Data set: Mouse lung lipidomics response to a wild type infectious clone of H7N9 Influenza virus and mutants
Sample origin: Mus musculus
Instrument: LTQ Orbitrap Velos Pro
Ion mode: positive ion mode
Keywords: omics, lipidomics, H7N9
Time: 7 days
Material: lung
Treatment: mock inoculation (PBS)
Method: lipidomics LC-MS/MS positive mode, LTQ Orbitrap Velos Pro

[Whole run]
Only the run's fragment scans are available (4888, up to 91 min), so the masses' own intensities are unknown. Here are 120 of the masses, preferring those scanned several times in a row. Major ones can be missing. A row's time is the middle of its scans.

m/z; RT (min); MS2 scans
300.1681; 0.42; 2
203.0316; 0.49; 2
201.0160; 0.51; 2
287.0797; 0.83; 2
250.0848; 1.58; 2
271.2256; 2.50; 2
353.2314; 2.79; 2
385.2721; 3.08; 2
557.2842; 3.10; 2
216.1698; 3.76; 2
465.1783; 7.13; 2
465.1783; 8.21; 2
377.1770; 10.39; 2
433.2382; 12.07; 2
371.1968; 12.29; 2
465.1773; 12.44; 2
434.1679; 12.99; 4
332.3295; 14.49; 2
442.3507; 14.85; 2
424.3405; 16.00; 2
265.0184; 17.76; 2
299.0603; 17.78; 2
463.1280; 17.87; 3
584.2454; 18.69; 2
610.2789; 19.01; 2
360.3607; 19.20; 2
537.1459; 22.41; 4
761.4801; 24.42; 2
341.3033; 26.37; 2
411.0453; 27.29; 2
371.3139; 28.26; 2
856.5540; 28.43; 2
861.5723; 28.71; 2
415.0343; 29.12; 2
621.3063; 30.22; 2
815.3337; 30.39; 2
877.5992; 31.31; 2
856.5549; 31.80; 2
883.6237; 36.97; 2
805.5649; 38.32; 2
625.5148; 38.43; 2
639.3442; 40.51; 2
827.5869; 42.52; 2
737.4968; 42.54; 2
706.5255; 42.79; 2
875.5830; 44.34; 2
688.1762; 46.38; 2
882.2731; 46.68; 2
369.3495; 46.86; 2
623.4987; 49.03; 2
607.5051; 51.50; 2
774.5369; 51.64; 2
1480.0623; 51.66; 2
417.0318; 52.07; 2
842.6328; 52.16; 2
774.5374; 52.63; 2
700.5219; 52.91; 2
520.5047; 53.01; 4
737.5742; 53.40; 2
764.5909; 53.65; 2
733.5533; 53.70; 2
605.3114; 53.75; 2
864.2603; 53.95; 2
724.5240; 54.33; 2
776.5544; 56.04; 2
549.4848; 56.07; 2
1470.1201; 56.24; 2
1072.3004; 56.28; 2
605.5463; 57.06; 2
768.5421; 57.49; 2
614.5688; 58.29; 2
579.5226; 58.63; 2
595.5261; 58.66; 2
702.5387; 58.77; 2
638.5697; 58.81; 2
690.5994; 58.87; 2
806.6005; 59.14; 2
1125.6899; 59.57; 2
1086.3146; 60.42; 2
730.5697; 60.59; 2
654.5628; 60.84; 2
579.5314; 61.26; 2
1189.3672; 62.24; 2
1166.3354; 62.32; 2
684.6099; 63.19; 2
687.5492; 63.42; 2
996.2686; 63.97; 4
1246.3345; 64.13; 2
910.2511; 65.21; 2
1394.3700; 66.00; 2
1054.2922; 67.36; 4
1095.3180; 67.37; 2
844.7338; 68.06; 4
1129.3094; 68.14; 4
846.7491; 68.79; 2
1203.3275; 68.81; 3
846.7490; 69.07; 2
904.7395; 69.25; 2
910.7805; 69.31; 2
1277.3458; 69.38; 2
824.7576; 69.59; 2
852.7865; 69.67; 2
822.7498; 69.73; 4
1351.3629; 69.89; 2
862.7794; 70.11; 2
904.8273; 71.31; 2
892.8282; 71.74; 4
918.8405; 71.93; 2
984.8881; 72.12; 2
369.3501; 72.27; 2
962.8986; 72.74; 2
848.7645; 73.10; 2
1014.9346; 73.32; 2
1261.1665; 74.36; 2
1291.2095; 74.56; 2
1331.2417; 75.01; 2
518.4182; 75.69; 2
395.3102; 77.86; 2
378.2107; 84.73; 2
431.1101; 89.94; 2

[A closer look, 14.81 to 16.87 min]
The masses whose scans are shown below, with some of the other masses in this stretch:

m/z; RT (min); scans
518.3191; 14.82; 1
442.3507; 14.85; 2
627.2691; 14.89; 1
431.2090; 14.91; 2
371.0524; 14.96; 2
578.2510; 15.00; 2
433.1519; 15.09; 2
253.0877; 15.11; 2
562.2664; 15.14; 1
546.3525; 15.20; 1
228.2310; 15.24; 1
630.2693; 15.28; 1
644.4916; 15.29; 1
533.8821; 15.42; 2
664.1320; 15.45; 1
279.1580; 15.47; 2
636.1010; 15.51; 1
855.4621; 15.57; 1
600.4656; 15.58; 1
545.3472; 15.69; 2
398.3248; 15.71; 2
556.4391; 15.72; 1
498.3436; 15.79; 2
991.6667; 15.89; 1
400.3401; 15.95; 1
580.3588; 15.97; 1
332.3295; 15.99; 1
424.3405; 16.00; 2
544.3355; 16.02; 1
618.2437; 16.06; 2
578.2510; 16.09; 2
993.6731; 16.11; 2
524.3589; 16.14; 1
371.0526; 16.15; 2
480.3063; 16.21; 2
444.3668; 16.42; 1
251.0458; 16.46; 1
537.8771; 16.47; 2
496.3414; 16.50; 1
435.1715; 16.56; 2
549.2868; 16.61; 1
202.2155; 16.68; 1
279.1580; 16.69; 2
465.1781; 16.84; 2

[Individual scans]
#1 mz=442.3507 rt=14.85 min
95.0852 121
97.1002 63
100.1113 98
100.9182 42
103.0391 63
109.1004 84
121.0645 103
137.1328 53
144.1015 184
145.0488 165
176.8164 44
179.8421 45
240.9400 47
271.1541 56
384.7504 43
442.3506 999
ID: Tentative composition C25H48NO5+.
Annotated peaks: 95.0852: C7H11+ | 97.1002: C7H13+ | 100.1113: C6H14N+ | 103.0391: C4H7O3+ | 109.1004: C8H13+ | 121.0645: C8H9O+ | 137.1328: C10H17+ | 144.1015: C7H14NO2+ | 145.0488: C6H9O4+ | 271.1541: C14H23O5+ | 442.3506: C25H48NO5+ precursor

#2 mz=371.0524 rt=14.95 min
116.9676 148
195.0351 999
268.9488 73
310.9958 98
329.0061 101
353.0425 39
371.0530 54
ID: Likely metal adduct ion.

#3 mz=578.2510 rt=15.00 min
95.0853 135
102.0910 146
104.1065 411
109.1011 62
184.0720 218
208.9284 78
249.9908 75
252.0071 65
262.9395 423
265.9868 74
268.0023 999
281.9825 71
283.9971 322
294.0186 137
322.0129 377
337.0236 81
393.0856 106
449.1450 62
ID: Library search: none. No confident formula. By mass alone: 109.1011 C8H13+, 104.1065 C5H14NO+, 102.0910 C5H12NO+, 95.0853 C7H11+.

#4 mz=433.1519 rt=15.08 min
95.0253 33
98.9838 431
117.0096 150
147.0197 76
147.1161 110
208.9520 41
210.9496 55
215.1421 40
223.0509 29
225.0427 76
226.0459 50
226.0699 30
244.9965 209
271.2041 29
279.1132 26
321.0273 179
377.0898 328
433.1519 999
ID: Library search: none. No confident formula. Mass differences fit C4H8 to 377.0898. By mass alone: 147.1161 C11H15+.

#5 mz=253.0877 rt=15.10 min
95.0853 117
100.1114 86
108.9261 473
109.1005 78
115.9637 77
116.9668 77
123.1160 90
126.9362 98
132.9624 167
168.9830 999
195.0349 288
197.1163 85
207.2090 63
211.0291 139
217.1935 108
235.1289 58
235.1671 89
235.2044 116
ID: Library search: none. No confident formula. By mass alone: 123.1160 C9H15+, 109.1005 C8H13+, 95.0853 C7H11+.

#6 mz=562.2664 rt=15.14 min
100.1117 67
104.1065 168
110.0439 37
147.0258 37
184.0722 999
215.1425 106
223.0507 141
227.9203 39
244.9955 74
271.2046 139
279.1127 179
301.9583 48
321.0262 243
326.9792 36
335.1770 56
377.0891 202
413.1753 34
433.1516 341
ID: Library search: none. No confident formula. By mass alone: 104.1065 C5H14NO+, 100.1117 C6H14N+.

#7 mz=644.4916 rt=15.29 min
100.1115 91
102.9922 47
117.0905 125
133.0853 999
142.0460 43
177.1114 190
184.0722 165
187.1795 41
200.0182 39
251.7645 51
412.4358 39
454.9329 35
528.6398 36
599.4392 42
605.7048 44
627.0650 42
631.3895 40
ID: Tentatively CCCCCCCCCCCCOCCOCCOCCOCCOCCOCCOCCOCCOCCOCCO or a related isomer (C32H66O11, [M+NH4]+).
Annotated peaks: 117.0905: C6H13O2+ | 133.0853: C6H13O3+ | 177.1114: C8H17O4+

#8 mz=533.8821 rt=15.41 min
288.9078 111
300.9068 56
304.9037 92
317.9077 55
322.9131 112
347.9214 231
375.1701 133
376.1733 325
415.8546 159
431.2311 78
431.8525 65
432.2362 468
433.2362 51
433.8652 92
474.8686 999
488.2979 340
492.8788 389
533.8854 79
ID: Likely inorganic or metal-containing ion.

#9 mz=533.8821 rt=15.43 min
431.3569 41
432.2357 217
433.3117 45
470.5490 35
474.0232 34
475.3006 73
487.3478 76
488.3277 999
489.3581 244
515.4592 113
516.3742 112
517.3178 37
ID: Likely inorganic or metal-containing ion. This scan alone may not settle the call.

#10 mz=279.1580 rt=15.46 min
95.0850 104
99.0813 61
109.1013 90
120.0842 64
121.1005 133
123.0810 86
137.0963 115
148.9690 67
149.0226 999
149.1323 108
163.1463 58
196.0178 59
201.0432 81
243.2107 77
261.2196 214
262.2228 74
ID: Ion C16H23O4+, likely [M+H]+ of C16H22O4; structure open.
Chance of each structure for C16H22O4 [M+H]+: Dibutyl phthalate, CCCCOC(=O)c1ccccc1C(=O)OCCCC: 0.09 | Diisobutyl phthalate, CC(C)COC(=O)c1ccccc1C(=O)OCC(C)C: 0.03 | none of these: 0.88
Annotated peaks: 95.0850: C7H11+ | 109.1013: C8H13+ | 121.1005: C9H13+ | 137.0963: C9H13O+ | 149.0226: C8H5O3+ | 149.1323: C11H17+

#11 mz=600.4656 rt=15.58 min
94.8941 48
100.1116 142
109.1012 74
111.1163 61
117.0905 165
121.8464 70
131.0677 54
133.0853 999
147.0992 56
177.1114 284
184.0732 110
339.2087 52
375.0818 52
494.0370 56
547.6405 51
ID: [M+NH4]+ of C30H62O10; probably Polidocanol, CCCCCCCCCCCCOCCOCCOCCOCCOCCOCCOCCOCCOCCO or a near isomer.
Annotated peaks: 109.1012: C8H13+ | 111.1163: C8H15+ | 117.0905: C6H13O2+ | 133.0853: C6H13O3+ | 177.1114: C8H17O4+

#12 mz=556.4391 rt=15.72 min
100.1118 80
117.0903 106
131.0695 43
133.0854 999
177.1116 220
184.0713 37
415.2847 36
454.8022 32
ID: Tentatively Octaethylene glycol monododecyl ether, CCCCCCCCCCCCOCCOCCOCCOCCOCCOCCOCCOCCO or a related isomer (C28H58O9, [M+NH4]+). Likely class: Organooxygen compounds.
Annotated peaks: 117.0903: C6H13O2+ | 131.0695: C6H11O3+ | 133.0854: C6H13O3+ | 177.1116: C8H17O4+

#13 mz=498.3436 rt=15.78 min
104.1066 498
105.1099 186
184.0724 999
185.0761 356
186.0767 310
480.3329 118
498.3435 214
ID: Tentative composition C24H51NO7P+. The selected precursor is its M+2 isotope peak.

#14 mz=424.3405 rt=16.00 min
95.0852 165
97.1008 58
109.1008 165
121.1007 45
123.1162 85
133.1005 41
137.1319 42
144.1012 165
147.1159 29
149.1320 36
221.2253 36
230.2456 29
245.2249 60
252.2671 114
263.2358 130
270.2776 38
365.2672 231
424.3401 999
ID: Tentative composition C25H46NO4+. Likely class: Fatty Acyls.
Annotated peaks: 95.0852: C7H11+ | 97.1008: C7H13+ | 109.1008: C8H13+ | 121.1007: C9H13+ | 123.1162: C9H15+ | 133.1005: C10H13+ | 137.1319: C10H17+ | 144.1012: C7H14NO2+ | 147.1159: C11H15+ | 149.1320: C11H17+ | 221.2253: C16H29+ | 245.2249: C18H29+ | 252.2671: C17H34N+ | 263.2358: C18H31O+ | 270.2776: C17H36NO+ | 365.2672: C22H37O4+ (loss of C3H9N) | 424.3401: C25H46NO4+ precursor

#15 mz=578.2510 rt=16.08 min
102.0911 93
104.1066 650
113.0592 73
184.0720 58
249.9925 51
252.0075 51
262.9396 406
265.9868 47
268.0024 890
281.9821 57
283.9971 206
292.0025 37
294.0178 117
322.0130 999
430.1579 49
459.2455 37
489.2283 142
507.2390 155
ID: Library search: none. No confident formula. By mass alone: 113.0592 C6H9O2+, 104.1066 C5H14NO+, 102.0911 C5H12NO+.

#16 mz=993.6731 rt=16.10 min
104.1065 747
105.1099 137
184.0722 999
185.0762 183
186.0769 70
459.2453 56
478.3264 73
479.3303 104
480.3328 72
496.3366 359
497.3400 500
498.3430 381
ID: Tentative composition C48H101N2O14P2+. The selected precursor is its M+2 isotope peak.

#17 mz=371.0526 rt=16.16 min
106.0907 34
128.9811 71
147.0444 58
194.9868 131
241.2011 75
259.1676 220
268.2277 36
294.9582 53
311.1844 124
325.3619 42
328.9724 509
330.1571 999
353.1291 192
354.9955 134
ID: Likely metal adduct ion. This scan alone may not settle the call.

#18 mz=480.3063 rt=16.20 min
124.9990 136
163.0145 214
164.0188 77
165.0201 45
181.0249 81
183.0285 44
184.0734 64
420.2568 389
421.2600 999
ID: Ion formula C23H47NO7P+; adduct and structure open. This scan alone may not settle the call.

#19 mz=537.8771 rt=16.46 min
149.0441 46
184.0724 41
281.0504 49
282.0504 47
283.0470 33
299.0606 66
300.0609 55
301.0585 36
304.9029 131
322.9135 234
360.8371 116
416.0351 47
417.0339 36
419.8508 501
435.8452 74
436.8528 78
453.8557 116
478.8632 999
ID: Likely inorganic or metal-containing ion.

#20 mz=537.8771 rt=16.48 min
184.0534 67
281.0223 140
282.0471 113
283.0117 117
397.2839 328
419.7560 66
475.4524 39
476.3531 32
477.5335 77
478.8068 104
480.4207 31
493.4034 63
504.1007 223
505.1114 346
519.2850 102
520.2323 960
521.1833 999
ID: Likely inorganic or metal-containing ion. This scan alone may not settle the call.

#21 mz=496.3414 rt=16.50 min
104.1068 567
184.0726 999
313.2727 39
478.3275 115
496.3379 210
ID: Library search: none. Candidate ion formulas, none certain: C31H46NO4+ 0.60. If right, neutral C31H45NO4, [M+H]+. If C31H46NO4+: peaks explained: 478.3275 C31H44NO3+, 104.1068 C5H14NO+.

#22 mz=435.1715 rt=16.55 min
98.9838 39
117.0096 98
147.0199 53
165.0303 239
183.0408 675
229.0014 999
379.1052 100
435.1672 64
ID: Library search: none. Candidate ion formulas, none certain: C17H33NaO9P+ 0.12.

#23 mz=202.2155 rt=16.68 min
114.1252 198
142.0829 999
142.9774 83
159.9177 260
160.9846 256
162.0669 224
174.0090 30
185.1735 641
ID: Tentative composition C12H28NO+. Some main peaks are unassigned, so the spectrum may be mixed.

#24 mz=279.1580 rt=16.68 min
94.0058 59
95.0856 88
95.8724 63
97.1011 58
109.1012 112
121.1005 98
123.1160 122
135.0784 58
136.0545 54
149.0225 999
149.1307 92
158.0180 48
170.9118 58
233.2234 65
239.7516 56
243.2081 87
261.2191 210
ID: Ion C16H23O4+, likely [M+H]+ of C16H22O4; structure open. Likely class: Benzene and substituted derivatives. This scan alone may not settle the call.
Annotated peaks: 95.0856: C7H11+ | 97.1011: C7H13+ | 109.1012: C8H13+ | 121.1005: C9H13+ | 123.1160: C9H15+ | 149.0225: C8H5O3+

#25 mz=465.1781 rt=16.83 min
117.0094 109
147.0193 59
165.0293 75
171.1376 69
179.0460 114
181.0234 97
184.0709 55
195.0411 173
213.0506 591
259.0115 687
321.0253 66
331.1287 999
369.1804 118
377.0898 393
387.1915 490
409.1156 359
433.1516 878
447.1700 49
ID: Tentative composition C20H35O8P2+.
Annotated peaks: 147.0193: C5H8O3P+ | 171.1376: C10H19O2+ | 179.0460: C6H12O4P+ | 195.0411: C6H12O5P+ | 259.0115: C6H13O7P2+ | 369.1804: C19H30O5P+ (loss of CH5O3P) | 377.0898: C15H23O7P2+ (loss of C5H12O) | 409.1156: C16H27O8P2+ (loss of C4H8) | 433.1516: C19H31O7P2+ (loss of CH4O)

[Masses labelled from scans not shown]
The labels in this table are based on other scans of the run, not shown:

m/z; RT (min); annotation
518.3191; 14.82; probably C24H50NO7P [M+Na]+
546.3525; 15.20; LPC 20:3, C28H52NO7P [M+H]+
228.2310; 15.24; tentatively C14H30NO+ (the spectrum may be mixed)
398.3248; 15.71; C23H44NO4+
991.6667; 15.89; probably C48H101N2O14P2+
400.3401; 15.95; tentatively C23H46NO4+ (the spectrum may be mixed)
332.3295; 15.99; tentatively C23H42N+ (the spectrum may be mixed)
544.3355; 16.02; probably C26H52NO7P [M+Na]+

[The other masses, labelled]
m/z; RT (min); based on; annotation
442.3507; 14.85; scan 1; tentatively C25H48NO5+
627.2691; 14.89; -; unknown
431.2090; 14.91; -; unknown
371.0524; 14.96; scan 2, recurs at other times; probably a metal adduct ion (perhaps background, or a peak's tail)
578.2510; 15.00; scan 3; unknown
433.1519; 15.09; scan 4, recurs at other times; unknown (perhaps background, or a peak's tail)
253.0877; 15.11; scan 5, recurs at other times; unknown (perhaps background, or a peak's tail)
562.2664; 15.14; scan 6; unknown
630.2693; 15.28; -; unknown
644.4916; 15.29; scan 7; tentatively CCCCCCCCCCCCOCCOCCOCCOCCOCCOCCOCCOCCOCCOCCO or an isomer, C32H66O11 [M+NH4]+, usually a lab contaminant
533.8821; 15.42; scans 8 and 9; probably an inorganic or metal-containing ion
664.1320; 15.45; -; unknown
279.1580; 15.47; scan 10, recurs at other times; probably C16H22O4 [M+H]+ (perhaps background, or a peak's tail)
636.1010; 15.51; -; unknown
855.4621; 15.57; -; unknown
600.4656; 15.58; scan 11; likely Polidocanol or an isomer, C30H62O10 [M+NH4]+, usually a lab contaminant
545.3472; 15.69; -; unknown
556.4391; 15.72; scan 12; tentatively Octaethylene glycol monododecyl ether or an isomer, C28H58O9 [M+NH4]+, usually a lab contaminant
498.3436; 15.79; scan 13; perhaps an isotope peak of C24H51NO7P+
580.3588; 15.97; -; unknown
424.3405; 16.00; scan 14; tentatively C25H46NO4+
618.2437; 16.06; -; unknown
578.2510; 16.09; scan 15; unknown
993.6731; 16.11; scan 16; perhaps an isotope peak of C48H101N2O14P2+
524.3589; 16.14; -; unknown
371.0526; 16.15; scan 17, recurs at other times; probably a metal adduct ion (perhaps background, or a peak's tail)
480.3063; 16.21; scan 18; probably C23H47NO7P+
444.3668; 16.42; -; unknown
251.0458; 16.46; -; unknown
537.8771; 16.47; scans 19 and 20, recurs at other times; probably an inorganic or metal-containing ion (perhaps background, or a peak's tail)
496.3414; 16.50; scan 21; unknown
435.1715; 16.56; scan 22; unknown
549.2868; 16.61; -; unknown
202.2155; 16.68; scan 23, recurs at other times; tentatively C12H28NO+ (the spectrum may be mixed) (perhaps background, or a peak's tail)
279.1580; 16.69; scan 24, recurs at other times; probably C16H22O4 [M+H]+ (perhaps background, or a peak's tail)
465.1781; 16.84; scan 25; tentatively C20H35O8P2+